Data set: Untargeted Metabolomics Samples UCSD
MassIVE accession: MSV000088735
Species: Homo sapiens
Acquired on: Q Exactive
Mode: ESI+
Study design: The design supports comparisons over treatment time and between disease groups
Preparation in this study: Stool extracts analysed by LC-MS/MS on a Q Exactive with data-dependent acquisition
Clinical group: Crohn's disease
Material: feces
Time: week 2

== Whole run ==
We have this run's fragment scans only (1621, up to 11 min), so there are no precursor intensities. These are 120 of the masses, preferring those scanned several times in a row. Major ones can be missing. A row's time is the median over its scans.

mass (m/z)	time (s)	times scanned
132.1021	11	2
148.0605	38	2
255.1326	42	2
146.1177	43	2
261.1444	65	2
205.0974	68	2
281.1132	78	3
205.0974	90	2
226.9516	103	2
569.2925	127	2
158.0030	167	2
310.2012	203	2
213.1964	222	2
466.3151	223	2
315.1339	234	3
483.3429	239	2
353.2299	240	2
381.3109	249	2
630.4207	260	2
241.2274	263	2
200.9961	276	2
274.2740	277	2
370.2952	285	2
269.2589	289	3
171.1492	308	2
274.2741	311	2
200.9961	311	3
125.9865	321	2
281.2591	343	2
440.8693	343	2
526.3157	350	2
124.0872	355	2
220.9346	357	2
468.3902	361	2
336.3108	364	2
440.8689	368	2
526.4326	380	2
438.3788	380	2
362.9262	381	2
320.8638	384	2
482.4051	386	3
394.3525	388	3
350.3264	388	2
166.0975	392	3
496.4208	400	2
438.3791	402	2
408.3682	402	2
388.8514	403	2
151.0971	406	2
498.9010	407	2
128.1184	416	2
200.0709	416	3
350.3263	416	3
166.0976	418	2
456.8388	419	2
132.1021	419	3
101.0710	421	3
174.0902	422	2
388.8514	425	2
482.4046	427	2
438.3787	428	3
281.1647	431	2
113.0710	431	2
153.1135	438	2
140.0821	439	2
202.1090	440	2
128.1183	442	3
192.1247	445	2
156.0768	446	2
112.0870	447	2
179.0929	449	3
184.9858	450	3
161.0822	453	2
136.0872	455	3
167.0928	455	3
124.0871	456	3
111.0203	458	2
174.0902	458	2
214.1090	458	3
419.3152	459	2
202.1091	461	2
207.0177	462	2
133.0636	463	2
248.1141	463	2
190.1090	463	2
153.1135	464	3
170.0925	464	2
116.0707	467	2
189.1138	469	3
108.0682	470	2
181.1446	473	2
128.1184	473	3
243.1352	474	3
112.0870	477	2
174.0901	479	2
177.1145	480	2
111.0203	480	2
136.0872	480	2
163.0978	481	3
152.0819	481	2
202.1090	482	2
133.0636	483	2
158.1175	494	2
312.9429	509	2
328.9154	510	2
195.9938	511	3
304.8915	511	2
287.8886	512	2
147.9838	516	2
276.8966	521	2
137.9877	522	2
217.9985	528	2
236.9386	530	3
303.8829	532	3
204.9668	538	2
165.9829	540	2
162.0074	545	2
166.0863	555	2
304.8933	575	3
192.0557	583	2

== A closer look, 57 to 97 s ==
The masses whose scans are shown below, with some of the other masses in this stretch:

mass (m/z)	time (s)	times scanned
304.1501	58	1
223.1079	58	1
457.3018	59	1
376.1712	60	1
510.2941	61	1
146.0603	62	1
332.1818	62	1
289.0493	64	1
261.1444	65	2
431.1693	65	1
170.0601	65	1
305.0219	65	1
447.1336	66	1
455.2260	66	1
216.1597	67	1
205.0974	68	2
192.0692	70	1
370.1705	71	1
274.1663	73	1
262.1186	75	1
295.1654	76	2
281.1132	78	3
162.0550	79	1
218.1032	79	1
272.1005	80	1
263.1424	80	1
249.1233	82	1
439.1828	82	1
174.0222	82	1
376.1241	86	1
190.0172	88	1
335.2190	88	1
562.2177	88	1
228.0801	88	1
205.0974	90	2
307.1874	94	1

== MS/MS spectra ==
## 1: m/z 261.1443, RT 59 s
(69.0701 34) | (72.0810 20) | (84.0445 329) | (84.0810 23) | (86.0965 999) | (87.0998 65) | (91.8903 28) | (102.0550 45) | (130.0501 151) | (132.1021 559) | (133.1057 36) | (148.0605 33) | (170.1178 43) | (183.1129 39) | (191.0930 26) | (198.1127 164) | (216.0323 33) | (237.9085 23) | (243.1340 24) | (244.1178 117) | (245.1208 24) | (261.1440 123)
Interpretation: [M+H]+, C11H20N2O5, CC(C)CC(N=C(O)CCC(N)C(=O)O)C(=O)O, gamma-Glutamylleucine [level 2] A positional isomer or stereoisomer could give the same spectrum.
Fragment ions:
- m/z 84.0445 C4H6NO+
- m/z 86.0965 C5H12N+
- m/z 102.0550 C4H8NO2+
- m/z 130.0501 C5H8NO3+
- m/z 132.1021 C6H14NO2+
- m/z 170.1178 C9H16NO2+ (C2H5NO3 lost)
- m/z 198.1127 C10H16NO3+ (CH5NO2 lost)
- m/z 243.1340 C11H19N2O4+ (H2O lost)
- m/z 244.1178 C11H18NO5+ (NH3 lost)
- m/z 261.1440 C11H21N2O5+ (precursor)

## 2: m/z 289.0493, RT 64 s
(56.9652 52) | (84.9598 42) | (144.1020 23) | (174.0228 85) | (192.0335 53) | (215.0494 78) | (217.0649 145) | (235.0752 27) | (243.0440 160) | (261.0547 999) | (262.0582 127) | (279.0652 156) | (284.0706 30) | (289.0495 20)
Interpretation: Neutral losses: CO to 261.0547, CH2O2 to 243.0440. No confident formula. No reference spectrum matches.

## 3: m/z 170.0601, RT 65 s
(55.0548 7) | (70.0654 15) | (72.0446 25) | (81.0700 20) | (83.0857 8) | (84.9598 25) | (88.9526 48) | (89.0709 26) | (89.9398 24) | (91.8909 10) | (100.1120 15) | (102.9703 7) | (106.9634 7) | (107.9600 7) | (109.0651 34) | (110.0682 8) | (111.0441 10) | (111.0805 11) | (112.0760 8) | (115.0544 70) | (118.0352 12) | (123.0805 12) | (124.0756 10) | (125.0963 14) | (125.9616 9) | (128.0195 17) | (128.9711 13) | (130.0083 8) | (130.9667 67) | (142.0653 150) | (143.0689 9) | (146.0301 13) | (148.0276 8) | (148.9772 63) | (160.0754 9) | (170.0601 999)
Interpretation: Likely formula C11H7NO ([M+H]+, ion C11H8NO+).

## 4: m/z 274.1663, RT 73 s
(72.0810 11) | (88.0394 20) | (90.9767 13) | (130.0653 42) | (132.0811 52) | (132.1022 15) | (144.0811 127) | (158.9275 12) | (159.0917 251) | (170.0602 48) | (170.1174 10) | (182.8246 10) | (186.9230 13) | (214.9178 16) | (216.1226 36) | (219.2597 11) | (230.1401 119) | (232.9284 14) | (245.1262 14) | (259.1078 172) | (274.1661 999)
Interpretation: Low-mass fragments fit 159.0917 C10H11N2+, 132.1022 C6H14NO2+, 88.0394 C3H6NO2+. No confident formula. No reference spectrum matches.

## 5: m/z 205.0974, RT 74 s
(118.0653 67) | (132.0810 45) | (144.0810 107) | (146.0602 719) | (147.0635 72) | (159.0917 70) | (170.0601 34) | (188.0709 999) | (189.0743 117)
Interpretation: Tryptophan, C11H12N2O2, [M+H]+, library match (level 2). SMILES c1ccc2[nH]cc(CC(N)C(=O)O)c2c1 Alternative with the same formula: O=C(O)CNCc1c[nH]c2ccccc12. Belongs to Organoheterocyclic compounds / Indoles and derivatives.
Fragment ions:
- m/z 118.0653 C8H8N+ (C3H5NO2 lost)
- m/z 132.0810 C9H10N+ (C2H3NO2 lost)
- m/z 144.0810 C10H10N+ (CH3NO2 lost)
- m/z 146.0602 C9H8NO+ (C2H5NO lost)
- m/z 159.0917 C10H11N2+ (CH2O2 lost)
- m/z 170.0601 C11H8NO+ (H2O + NH3 lost)
- m/z 188.0709 C11H10NO2+ (NH3 lost)

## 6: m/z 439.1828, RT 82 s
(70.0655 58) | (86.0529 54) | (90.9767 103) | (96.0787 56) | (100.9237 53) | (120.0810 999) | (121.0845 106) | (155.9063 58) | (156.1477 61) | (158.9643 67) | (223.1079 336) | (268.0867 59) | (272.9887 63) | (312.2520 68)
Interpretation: Low-mass fragments fit 120.0810 C8H10N+, 70.0655 C4H8N+. No confident formula. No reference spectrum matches.

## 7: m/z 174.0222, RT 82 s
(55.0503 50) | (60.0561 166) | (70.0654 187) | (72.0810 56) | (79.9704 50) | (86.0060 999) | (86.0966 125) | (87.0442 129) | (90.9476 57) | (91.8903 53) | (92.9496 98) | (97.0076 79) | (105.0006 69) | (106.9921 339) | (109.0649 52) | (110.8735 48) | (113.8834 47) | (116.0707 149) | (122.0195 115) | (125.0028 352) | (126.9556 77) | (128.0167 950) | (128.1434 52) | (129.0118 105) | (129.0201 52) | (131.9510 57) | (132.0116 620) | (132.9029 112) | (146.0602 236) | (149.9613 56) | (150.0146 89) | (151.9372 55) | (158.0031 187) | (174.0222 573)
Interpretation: Composition C6H8NO3S+; not identified further.
Candidates for C6H7NO3S [M+H]+, with the chance of each:
- CC(=O)C1=NC(C(=O)O)CS1 (in silico): 0.15
- 7-oxo-4-thia-1-azabicyclo[3.2.0]heptane-2-carboxylic acid, O=C(O)C1CSC2CC(=O)N21: 0.07
- something else: 0.78
Fragment ions:
- m/z 70.0654 C4H8N+
- m/z 86.0060 C3H4NS+ (C3H4O3 lost)
- m/z 87.0442 C4H7O2+ (C2HNOS lost)
- m/z 105.0006 C3H5O2S+ (C3H3NO lost)
- m/z 128.0167 C5H6NOS+ (CH2O2 lost)
- m/z 132.0116 C4H6NO2S+ (C2H2O lost)
- m/z 158.0031 C6H6O3S+•
- m/z 174.0222 C6H8NO3S+ (precursor)

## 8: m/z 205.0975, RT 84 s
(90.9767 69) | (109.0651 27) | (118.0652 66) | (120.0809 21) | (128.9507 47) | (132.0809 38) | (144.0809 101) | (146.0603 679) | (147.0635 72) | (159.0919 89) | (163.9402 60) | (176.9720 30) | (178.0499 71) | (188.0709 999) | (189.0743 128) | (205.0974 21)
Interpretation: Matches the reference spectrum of Tryptophan. Formula C11H12N2O2, ion [M+H]+, structure c1ccc2[nH]cc(CC(N)C(=O)O)c2c1. The isomer O=C(O)CNCc1c[nH]c2ccccc12 fits about as well. (Organoheterocyclic compounds / Indoles and derivatives).
Fragment ions:
- m/z 118.0652 C8H8N+ (C3H5NO2 lost)
- m/z 132.0809 C9H10N+ (C2H3NO2 lost)
- m/z 144.0809 C10H10N+ (CH3NO2 lost)
- m/z 146.0603 C9H8NO+ (C2H5NO lost)
- m/z 159.0919 C10H11N2+ (CH2O2 lost)
- m/z 188.0709 C11H10NO2+ (NH3 lost)
- m/z 205.0974 C11H13N2O2+ (precursor)

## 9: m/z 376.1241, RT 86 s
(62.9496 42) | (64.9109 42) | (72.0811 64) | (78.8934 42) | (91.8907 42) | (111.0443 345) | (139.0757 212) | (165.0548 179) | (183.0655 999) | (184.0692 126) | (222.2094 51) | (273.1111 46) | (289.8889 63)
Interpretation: Likely formula C15H18O10 ([M+NH4]+, ion C15H22NO10+).
Fragment ions:
- m/z 111.0443 C6H7O2+
- m/z 139.0757 C8H11O2+
- m/z 165.0548 C9H9O3+
- m/z 183.0655 C9H11O4+

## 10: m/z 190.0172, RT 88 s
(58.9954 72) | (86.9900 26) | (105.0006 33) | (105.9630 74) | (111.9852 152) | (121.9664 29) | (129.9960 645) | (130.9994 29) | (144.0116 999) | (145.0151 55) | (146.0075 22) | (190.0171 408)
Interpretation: Likely formula C6H7NO4S ([M+H]+, ion C6H8NO4S+).
Candidates for C6H7NO4S [M+H]+, with the chance of each:
- COC(=O)C1=NC(C(=O)O)CS1 (in silico): 0.13
- Lanthionine ketimine, O=C(O)C1=NC(C(=O)O)CSC1: 0.10
- O=C(O)CC1N=C(C(=O)O)CS1: 0.09
- something else: 0.68
Fragment ions:
- m/z 58.9954 C2H3S+
- m/z 111.9852 C4H2NOS+ (C2H6O3 lost)
- m/z 129.9960 C4H4NO2S+ (C2H4O2 lost)
- m/z 144.0116 C5H6NO2S+ (CH2O2 lost)
- m/z 190.0171 C6H8NO4S+ (precursor)

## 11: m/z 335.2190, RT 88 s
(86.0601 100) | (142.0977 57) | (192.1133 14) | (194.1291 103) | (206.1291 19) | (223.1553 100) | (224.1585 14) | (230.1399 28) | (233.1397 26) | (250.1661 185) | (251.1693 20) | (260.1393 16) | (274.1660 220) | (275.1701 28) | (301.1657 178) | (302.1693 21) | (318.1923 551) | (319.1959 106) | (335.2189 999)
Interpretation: Neutral losses: NH3 to 318.1923. Formula candidates: C16H27N6O2+, score 0.61. The first would be C16H26N6O2 as [M+H]+. Assuming C16H27N6O2+: assigned ions: 318.1923 C16H24N5O2+, 274.1660 C14H20N5O+, 250.1661 C12H20N5O+, 233.1397 C12H17N4O+, 230.1399 C12H16N5+, 223.1553 C11H19N4O+, 194.1291 C10H16N3O+, 142.0977 C6H12N3O+, 86.0601 C4H8NO+. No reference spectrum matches.

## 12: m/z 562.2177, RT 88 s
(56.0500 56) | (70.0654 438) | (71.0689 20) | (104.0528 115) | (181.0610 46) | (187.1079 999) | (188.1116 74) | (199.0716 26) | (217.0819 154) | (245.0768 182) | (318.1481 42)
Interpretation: Likely formula C22H35N5O10S ([M+H]+, ion C22H36N5O10S+). Likely class: Polypeptides.
Candidates for C22H35N5O10S [M+H]+, with the chance of each:
- CSCCC(NC(=O)C(CCC(=O)O)NC(=O)C(N)CC(=O)O)C(=O)N1CCCC1C(=O)NC(C)C(=O)O (in silico): 0.16
- something else: 0.84
Fragment ions:
- m/z 56.0500 C3H6N+
- m/z 70.0654 C4H8N+
- m/z 104.0528 C4H10NS+
- m/z 181.0610 C8H9N2O3+
- m/z 187.1079 C8H15N2O3+
- m/z 217.0819 C8H13N2O5+
- m/z 245.0768 C9H13N2O6+

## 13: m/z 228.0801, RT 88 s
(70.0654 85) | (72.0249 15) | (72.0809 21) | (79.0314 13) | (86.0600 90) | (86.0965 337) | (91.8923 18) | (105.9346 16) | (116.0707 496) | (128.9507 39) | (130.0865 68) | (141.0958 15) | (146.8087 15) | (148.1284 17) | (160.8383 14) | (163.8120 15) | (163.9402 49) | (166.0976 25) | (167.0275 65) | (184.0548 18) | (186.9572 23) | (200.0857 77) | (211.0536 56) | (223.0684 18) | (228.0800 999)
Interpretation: Best ion formula, uncertain: C9H14N3O2S+.
Fragment ions:
- m/z 70.0654 C4H8N+
- m/z 72.0809 C4H10N+
- m/z 86.0600 C4H8NO+
- m/z 86.0965 C5H12N+
- m/z 116.0707 C5H10NO2+
- m/z 130.0865 C6H12NO2+ (C3H2N2S lost)
- m/z 166.0976 C8H12N3O+ (CH2OS lost)
- m/z 167.0275 C7H7N2OS+ (C2H7NO lost)
- m/z 200.0857 C8H14N3OS+ (CO lost)
- m/z 211.0536 C9H11N2O2S+ (NH3 lost)
- m/z 228.0800 C9H14N3O2S+ (precursor)

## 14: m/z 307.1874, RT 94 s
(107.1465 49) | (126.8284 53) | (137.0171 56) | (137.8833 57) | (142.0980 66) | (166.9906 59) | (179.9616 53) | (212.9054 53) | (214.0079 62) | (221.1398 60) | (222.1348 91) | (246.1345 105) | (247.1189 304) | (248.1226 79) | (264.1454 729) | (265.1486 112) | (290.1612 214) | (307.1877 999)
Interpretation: Neutral losses: NH3 to 290.1612. Formula candidates: C14H23N6O2+, score 0.70. The first would be C14H22N6O2 as [M+H]+. Assuming C14H23N6O2+: assigned ions: 290.1612 C14H20N5O2+, 264.1454 C12H18N5O2+, 247.1189 C12H15N4O2+, 246.1345 C12H16N5O+, 222.1348 C10H16N5O+, 142.0980 C6H12N3O+. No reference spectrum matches.

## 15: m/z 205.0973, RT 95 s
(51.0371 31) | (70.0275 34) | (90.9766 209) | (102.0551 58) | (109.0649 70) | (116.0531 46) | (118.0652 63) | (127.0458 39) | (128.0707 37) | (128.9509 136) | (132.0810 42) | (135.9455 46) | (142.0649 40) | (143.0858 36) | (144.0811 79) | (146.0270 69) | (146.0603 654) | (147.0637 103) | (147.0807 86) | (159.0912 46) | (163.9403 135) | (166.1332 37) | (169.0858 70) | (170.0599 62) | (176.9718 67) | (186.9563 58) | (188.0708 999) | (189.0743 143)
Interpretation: Likely formula C11H12N2O2 ([M+H]+, ion C11H13N2O2+).
Candidates for C11H12N2O2 [M+H]+, with the chance of each:
- Tryptophan, NC(Cc1c[nH]c2ccccc12)C(=O)O: 0.38
- something else: 0.62
Fragment ions:
- m/z 102.0551 C4H8NO2+
- m/z 109.0649 C7H9O+ (C4H4N2O lost)
- m/z 118.0652 C8H8N+ (C3H5NO2 lost)
- m/z 132.0810 C9H10N+ (C2H3NO2 lost)
- m/z 144.0811 C10H10N+ (CH3NO2 lost)
- m/z 146.0603 C9H8NO+ (C2H5NO lost)
- m/z 147.0807 C10H11O+ (CH2N2O lost)
- m/z 159.0912 C10H11N2+ (CH2O2 lost)
- m/z 170.0599 C11H8NO+ (H2O + NH3 lost)
- m/z 188.0708 C11H10NO2+ (NH3 lost)

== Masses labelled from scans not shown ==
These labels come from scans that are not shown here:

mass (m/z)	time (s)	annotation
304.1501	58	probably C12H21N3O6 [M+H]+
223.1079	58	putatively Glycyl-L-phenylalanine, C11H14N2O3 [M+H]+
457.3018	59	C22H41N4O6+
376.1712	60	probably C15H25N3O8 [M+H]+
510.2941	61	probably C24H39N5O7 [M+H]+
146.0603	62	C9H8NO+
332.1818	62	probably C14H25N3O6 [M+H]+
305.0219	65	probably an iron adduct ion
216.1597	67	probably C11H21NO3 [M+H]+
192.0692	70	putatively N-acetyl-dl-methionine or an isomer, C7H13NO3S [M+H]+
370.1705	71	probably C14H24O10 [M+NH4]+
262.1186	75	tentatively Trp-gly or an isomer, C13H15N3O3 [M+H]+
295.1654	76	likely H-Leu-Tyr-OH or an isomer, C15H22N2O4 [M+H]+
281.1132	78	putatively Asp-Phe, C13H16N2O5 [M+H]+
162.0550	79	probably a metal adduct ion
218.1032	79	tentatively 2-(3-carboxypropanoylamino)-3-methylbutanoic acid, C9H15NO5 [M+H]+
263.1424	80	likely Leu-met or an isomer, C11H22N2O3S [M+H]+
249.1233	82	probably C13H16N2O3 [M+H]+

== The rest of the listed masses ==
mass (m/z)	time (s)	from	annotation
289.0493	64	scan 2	unknown
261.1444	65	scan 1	putatively gamma-Glutamylleucine or an isomer, C11H20N2O5 [M+H]+
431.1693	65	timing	probably [2M+Na]+ of the molecule that gives 205.0974 (putatively Tryptophan or an isomer)
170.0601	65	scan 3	probably C11H7NO [M+H]+
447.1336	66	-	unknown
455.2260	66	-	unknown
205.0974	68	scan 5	putatively Tryptophan or an isomer, C11H12N2O2 [M+H]+
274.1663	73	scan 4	unknown
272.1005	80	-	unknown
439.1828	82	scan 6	unknown
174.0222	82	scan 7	C6H8NO3S+
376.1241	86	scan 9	probably C15H18O10 [M+NH4]+
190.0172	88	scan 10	probably C6H7NO4S [M+H]+
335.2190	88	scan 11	unknown
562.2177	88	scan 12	probably C22H35N5O10S [M+H]+
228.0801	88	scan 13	tentatively C9H14N3O2S+
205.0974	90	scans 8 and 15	putatively Tryptophan or an isomer, C11H12N2O2 [M+H]+
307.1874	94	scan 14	unknown

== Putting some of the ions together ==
- At 68 s, 2 masses probably come from one molecule, putatively Tryptophan or an isomer (C11H12N2O2): 205.0974 [M+H]+ and 431.1693 [2M+Na]+.